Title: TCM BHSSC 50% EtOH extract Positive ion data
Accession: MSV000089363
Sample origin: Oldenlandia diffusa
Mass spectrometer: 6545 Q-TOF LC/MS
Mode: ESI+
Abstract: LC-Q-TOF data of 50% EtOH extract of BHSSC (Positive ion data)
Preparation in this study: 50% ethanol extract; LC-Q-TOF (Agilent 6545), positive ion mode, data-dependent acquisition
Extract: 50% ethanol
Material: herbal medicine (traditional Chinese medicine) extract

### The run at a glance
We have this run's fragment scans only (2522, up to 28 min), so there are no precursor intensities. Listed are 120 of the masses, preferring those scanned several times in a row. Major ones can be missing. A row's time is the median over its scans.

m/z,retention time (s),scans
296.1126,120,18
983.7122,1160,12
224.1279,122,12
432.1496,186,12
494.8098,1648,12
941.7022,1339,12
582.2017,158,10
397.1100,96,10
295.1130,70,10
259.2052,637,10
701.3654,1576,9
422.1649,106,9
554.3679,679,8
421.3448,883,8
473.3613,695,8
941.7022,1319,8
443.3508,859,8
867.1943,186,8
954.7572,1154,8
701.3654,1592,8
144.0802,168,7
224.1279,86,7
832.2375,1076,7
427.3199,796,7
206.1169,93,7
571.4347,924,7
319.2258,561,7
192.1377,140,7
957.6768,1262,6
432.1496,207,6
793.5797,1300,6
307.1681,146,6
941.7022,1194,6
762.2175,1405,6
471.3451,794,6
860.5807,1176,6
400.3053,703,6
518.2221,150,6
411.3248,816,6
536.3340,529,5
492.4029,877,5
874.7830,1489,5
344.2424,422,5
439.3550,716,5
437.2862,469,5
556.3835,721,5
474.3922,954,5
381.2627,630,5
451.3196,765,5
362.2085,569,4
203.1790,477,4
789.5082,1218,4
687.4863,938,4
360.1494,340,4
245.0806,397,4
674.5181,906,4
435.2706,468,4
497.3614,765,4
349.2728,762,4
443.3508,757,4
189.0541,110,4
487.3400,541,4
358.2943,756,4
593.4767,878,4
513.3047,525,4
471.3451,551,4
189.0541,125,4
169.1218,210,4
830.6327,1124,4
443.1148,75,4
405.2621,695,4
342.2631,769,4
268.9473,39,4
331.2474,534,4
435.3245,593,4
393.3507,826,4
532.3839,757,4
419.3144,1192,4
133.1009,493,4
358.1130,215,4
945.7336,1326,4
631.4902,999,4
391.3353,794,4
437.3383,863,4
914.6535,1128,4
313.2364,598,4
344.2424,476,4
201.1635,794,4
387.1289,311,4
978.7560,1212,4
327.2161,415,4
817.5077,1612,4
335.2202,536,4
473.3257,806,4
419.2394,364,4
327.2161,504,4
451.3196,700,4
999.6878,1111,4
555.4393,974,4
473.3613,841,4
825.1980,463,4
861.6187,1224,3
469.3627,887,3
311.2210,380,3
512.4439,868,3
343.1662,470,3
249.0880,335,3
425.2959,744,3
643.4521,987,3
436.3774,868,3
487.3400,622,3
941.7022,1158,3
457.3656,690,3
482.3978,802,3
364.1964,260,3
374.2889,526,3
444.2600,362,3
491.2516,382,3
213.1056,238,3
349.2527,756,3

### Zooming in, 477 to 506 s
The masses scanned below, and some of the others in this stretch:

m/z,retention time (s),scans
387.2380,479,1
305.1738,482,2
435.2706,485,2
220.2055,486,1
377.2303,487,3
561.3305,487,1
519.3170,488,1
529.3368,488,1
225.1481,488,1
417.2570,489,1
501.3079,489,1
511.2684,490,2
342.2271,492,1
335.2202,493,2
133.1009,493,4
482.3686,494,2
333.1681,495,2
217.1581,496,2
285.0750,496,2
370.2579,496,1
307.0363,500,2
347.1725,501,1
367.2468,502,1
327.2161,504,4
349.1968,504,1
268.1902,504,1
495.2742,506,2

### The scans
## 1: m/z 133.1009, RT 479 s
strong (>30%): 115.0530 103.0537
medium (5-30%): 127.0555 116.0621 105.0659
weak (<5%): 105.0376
Ion formula C10H13+; adduct and structure open.

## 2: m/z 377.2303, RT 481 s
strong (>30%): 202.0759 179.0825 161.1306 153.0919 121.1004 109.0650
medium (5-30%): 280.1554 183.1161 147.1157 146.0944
Not annotated.

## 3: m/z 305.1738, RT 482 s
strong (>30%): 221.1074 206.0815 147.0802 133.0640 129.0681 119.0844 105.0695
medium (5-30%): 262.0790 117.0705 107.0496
Ion C18H25O4+, likely [M+H]+ of C18H24O4; structure open. Estimated probability 0.75.
Structure candidates for C18H24O4 [M+H]+, most likely first: Latanoprost intermediate, O=C1CC2C(CC(O)C2CCC(O)CCc2ccccc2)O1: 0.10; none of these: 0.90
Fragment ions: 105.0695 C8H9+; 107.0496 C7H7O+ loss of C11H18O3; 117.0705 C9H9+ loss of C9H16O4; 119.0844 C9H11+ loss of C9H14O4; 129.0681 C10H9+ loss of C8H16O4; 133.0640 C9H9O+ loss of C9H16O3; 147.0802 C10H11O+ loss of C8H14O3

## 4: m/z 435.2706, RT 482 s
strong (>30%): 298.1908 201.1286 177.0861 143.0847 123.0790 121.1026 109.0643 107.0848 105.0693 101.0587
Fragments with one fitting formula: 105.0693 C8H9+.

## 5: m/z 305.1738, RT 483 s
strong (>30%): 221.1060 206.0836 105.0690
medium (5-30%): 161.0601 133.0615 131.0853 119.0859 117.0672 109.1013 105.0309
Tentative composition C18H25O4+. This scan alone may not settle the call. Much of the strong signal is not assigned to this ion.

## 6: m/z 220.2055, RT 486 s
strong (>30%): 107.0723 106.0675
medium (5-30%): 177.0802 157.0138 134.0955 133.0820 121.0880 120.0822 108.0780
Tentative composition C15H26N+.

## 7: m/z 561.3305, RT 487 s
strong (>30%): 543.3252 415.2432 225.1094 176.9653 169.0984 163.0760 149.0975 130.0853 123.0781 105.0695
Fragments with one fitting formula: 105.0695 C8H9+.

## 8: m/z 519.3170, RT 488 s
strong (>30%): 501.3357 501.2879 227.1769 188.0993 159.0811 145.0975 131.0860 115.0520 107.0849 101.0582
Fragments with one fitting formula: 131.0860 C10H11+.

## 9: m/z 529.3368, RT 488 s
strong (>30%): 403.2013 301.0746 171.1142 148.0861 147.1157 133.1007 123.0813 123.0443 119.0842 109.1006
Fragments with one fitting formula: 123.0813 C8H11O+, 109.1006 C8H13+.

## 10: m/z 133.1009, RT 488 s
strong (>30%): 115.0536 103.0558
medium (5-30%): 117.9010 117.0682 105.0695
Ion formula C10H13+; adduct and structure open. This scan alone may not settle the call. Much of the strong signal is not assigned to this ion.

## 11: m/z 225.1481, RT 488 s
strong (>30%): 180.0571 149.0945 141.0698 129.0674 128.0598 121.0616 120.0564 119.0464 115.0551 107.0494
Tentative composition C13H21O3+. Much of the strong signal is not assigned to this ion.

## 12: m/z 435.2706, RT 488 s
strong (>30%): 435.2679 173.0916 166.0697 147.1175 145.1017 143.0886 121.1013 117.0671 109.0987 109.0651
Fragments with one fitting formula: 145.1017 C11H13+.

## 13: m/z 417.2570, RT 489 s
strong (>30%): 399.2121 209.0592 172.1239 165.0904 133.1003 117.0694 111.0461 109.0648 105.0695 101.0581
Fragments with one fitting formula: 117.0694 C9H9+, 105.0695 C8H9+.

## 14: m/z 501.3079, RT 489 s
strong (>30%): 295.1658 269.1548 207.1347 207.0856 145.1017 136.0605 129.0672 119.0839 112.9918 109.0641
Fragments with one fitting formula: 145.1017 C11H13+.

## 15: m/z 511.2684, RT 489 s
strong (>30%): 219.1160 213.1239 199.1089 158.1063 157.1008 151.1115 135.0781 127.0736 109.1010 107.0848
Fragments with one fitting formula: 157.1008 C12H13+, 109.1010 C8H13+.

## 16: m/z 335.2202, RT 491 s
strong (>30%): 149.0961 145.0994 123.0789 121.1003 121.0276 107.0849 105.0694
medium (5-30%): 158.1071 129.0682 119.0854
Ion C20H31O4+, likely [M+H]+ of C20H30O4; structure open. Estimated probability 0.91.
Fragment ions: 105.0694 C8H9+; 107.0849 C8H11+; 119.0854 C9H11+; 121.0276 C7H5O2+; 123.0789 C8H11O+; 129.0682 C10H9+; 145.0994 C11H13+ loss of C9H18O4; 149.0961 C10H13O+ loss of C10H18O3

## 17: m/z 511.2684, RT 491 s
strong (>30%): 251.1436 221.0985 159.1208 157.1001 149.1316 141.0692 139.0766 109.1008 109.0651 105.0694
Fragments with one fitting formula: 141.0692 C11H9+, 109.1008 C8H13+, 105.0694 C8H9+.

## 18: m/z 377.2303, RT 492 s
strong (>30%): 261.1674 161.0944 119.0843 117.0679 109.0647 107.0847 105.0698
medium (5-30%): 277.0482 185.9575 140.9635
Tentative composition C22H33O5+. Estimated probability 0.54.
Fragment ions: 105.0698 C8H9+; 107.0847 C8H11+; 109.0647 C7H9O+; 119.0843 C9H11+; 161.0944 C11H13O+; 261.1674 C13H25O5+ loss of C9H8

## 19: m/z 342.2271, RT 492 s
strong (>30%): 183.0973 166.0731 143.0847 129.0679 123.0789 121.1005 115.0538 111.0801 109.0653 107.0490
Tentative composition C18H32NO5+. Estimated probability 0.54.
Fragment ions: 107.0490 C7H7O+; 109.0653 C7H9O+; 111.0801 C7H11O+; 115.0538 C9H7+; 123.0789 C8H11O+; 143.0847 C11H11+

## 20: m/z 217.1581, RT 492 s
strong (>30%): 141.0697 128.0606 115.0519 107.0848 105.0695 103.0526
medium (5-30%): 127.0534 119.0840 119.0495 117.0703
Ion formula C15H21O+; adduct and structure open. Estimated probability 0.91.
Fragment ions: 103.0526 C8H7+ loss of C7H14O; 105.0695 C8H9+ loss of C7H12O; 107.0848 C8H11+ loss of C7H10O; 117.0703 C9H9+ loss of C6H12O; 119.0495 C8H7O+ loss of C7H14; 119.0840 C9H11+ loss of C6H10O

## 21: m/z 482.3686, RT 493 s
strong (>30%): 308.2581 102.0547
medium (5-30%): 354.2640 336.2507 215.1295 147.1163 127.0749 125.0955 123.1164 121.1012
Fragments with one fitting formula: 147.1163 C11H15+, 123.1164 C9H15+, 102.0547 C4H8NO2+.

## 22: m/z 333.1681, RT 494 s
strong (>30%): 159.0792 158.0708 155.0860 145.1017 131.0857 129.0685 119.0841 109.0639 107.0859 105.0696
Ion C19H25O5+, likely [M+H]+ of C19H24O5; structure open. Estimated probability 0.82. Likely class: Prenol lipids.
Structure candidates for C19H24O5 [M+H]+, most likely first: Arnicolide D, C=C(C)C(=O)OC1C2C(CC(C)C3C=CC(=O)C31C)OC(=O)C2C: 0.17; Trichothecin, CC=CC(=O)OC1CC2OC3C=C(C)C(=O)CC3(C)C1(C)C21CO1: 0.07; none of these: 0.76
Fragment ions: 105.0696 C8H9+; 107.0859 C8H11+; 109.0639 C7H9O+; 119.0841 C9H11+; 129.0685 C10H9+; 131.0857 C10H11+; 145.1017 C11H13+ loss of C8H12O5; 155.0860 C12H11+ loss of C7H14O5; 159.0792 C11H11O+ loss of C8H14O4

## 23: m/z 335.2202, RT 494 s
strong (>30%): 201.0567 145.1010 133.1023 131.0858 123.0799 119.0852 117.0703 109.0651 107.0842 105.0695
Ion C20H31O4+, likely [M+H]+ of C20H30O4; structure open. Estimated probability 0.81.
Fragment ions: 105.0695 C8H9+; 107.0842 C8H11+; 109.0651 C7H9O+; 117.0703 C9H9+; 119.0852 C9H11+; 123.0799 C8H11O+; 131.0858 C10H11+; 145.1010 C11H13+ loss of C9H18O4

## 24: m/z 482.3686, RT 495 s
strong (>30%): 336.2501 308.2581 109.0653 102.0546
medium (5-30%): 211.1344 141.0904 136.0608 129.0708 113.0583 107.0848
Fragments with one fitting formula: 109.0653 C7H9O+, 102.0546 C4H8NO2+.

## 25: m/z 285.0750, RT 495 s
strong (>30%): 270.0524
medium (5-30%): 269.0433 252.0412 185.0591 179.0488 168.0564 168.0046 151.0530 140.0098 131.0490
Ion C16H13O5+, likely [M+H]+ of C16H12O5; structure open. Estimated probability 1.00.
Structure candidates for C16H12O5 [M+H]+, most likely first: wogonin, COc1c(O)cc(O)c2c(=O)cc(-c3ccccc3)oc12: 0.18; Oroxylin A, COc1c(O)cc2oc(-c3ccccc3)cc(=O)c2c1O: 0.04; none of these: 0.78
Fragment ions: 131.0490 C9H7O+ loss of C7H6O4; 151.0530 C12H7+ loss of C4H6O5; 179.0488 C13H7O+ loss of C3H6O4; 185.0591 C12H9O2+ loss of C4H4O3; 269.0433 C15H9O5+ loss of CH4

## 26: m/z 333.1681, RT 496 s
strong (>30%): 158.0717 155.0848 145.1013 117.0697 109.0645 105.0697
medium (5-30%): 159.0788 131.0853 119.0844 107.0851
Ion C19H25O5+, likely [M+H]+ of C19H24O5; structure open. Estimated probability 0.81. Likely class: Prenol lipids.
Structure candidates for C19H24O5 [M+H]+, most likely first: Arnicolide D, C=C(C)C(=O)OC1C2C(CC(C)C3C=CC(=O)C31C)OC(=O)C2C: 0.16; Trichothecin, CC=CC(=O)OC1CC2OC3C=C(C)C(=O)CC3(C)C1(C)C21CO1: 0.07; none of these: 0.77
Fragment ions: 105.0697 C8H9+; 107.0851 C8H11+; 109.0645 C7H9O+; 117.0697 C9H9+; 119.0844 C9H11+; 131.0853 C10H11+; 145.1013 C11H13+ loss of C8H12O5; 155.0848 C12H11+ loss of C7H14O5; 159.0788 C11H11O+ loss of C8H14O4

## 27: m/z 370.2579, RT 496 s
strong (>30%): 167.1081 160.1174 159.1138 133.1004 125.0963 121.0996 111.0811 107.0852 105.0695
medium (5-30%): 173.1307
Ion formula C20H36NO5+; adduct and structure open. Estimated probability 0.97.
Fragment ions: 105.0695 C8H9+; 107.0852 C8H11+; 111.0811 C7H11O+; 125.0963 C8H13O+; 173.1307 C13H17+

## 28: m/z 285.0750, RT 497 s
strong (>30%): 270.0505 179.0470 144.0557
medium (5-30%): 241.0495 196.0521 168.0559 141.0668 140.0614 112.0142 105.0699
Tentative: wogonin (C16H12O5, [M+H]+), COc1c(O)cc(O)c2c(=O)cc(-c3ccccc3)oc12, or a close isomer. (Phenylpropanoids and polyketides / Flavonoids).
Fragment ions: 179.0470 C13H7O+ loss of C3H6O4; 241.0495 C14H9O4+ loss of C2H4O

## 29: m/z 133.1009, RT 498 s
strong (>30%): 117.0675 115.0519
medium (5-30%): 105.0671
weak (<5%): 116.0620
Ion formula C10H13+; adduct and structure open. Much of the strong signal is not assigned to this ion.

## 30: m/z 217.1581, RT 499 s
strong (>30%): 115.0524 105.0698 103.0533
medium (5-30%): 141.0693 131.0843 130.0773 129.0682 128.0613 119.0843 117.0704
Ion formula C15H21O+; adduct and structure open. Estimated probability 1.00.
Fragment ions: 103.0533 C8H7+ loss of C7H14O; 105.0698 C8H9+ loss of C7H12O; 115.0524 C9H7+ loss of C6H14O; 117.0704 C9H9+ loss of C6H12O; 119.0843 C9H11+ loss of C6H10O; 129.0682 C10H9+ loss of C5H12O; 131.0843 C10H11+ loss of C5H10O

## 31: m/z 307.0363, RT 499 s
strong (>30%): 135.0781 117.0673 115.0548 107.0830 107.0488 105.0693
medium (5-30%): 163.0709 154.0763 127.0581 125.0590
Tentative composition C16H12KO4+. Much of the strong signal is not assigned to this ion.

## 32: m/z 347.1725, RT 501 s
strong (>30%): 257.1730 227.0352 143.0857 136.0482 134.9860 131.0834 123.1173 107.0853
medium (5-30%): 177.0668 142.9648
Fragments with one fitting formula: 143.0857 C11H11+, 123.1173 C9H15+, 107.0853 C8H11+.

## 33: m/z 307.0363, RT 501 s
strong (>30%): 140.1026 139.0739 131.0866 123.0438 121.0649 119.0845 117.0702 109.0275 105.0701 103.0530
Tentative composition C16H12KO4+. This ion alone may not settle the call.

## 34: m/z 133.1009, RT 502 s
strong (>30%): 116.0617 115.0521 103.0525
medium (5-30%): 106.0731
Ion formula C10H13+; adduct and structure open.

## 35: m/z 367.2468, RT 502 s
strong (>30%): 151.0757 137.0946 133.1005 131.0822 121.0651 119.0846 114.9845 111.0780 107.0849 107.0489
Ion C21H35O5+, likely [M+H]+ of C21H34O5; structure open. Estimated probability 0.83.
Fragment ions: 107.0489 C7H7O+; 107.0849 C8H11+; 119.0846 C9H11+; 121.0651 C8H9O+; 137.0946 C9H13O+; 151.0757 C9H11O2+

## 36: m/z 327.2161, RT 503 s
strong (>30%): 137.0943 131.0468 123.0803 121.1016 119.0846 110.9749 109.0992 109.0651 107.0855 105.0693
Tentative composition C18H31O5+. Estimated probability 0.58.
Fragment ions: 105.0693 C8H9+; 107.0855 C8H11+; 109.0651 C7H9O+; 119.0846 C9H11+; 123.0803 C8H11O+; 137.0943 C9H13O+ loss of C9H18O4

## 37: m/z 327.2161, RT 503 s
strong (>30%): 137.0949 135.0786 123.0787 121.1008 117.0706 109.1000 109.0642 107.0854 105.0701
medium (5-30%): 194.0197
Tentative composition C18H31O5+. Estimated probability 0.57.
Fragment ions: 105.0701 C8H9+; 107.0854 C8H11+; 109.0642 C7H9O+; 109.1000 C8H13+; 117.0706 C9H9+; 123.0787 C8H11O+; 135.0786 C9H11O+ loss of C9H20O4; 137.0949 C9H13O+ loss of C9H18O4

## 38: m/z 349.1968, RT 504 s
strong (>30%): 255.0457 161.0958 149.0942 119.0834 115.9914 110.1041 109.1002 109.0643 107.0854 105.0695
Fragments with one fitting formula: 107.0854 C8H11+, 105.0695 C8H9+.

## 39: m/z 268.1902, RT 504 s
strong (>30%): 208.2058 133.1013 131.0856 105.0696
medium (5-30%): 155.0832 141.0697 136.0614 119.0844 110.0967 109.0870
Ion formula C15H26NO3+; adduct and structure open. Estimated probability 0.93.
Fragment ions: 105.0696 C8H9+ loss of C7H17NO3; 119.0844 C9H11+ loss of C6H15NO3; 131.0856 C10H11+; 141.0697 C11H9+

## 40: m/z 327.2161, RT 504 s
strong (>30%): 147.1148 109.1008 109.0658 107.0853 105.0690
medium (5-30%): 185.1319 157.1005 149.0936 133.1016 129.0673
Tentative composition C18H31O5+. This ion alone may not settle the call. Estimated probability 0.73.
Fragment ions: 105.0690 C8H9+; 107.0853 C8H11+; 109.0658 C7H9O+; 109.1008 C8H13+; 157.1005 C12H13+

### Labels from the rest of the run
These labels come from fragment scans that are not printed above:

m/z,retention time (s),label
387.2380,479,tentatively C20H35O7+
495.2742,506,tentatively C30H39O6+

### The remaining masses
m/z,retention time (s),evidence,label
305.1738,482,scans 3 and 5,probably C18H24O4 [M+H]+
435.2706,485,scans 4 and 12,no label
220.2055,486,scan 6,tentatively C15H26N+
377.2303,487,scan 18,tentatively C22H33O5+
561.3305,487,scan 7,no label
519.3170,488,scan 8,no label
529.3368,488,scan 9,no label
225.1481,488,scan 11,tentatively C13H21O3+ (the spectrum may be mixed)
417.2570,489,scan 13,no label
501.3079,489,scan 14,no label
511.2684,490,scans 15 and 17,no label
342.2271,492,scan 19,tentatively C18H32NO5+
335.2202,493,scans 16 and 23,probably C20H30O4 [M+H]+
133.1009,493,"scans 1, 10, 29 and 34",probably C10H13+
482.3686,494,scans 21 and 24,no label
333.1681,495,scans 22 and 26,probably C19H24O5 [M+H]+
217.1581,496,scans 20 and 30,C15H21O+
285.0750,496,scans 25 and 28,"tentatively wogonin or an isomer, C16H12O5 [M+H]+"
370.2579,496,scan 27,C20H36NO5+
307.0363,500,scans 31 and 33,tentatively C16H12KO4+ (the spectrum may be mixed)
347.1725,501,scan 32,no label
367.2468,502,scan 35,probably C21H34O5 [M+H]+
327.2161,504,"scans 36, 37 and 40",tentatively C18H31O5+
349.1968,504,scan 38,no label
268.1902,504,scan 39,C15H26NO3+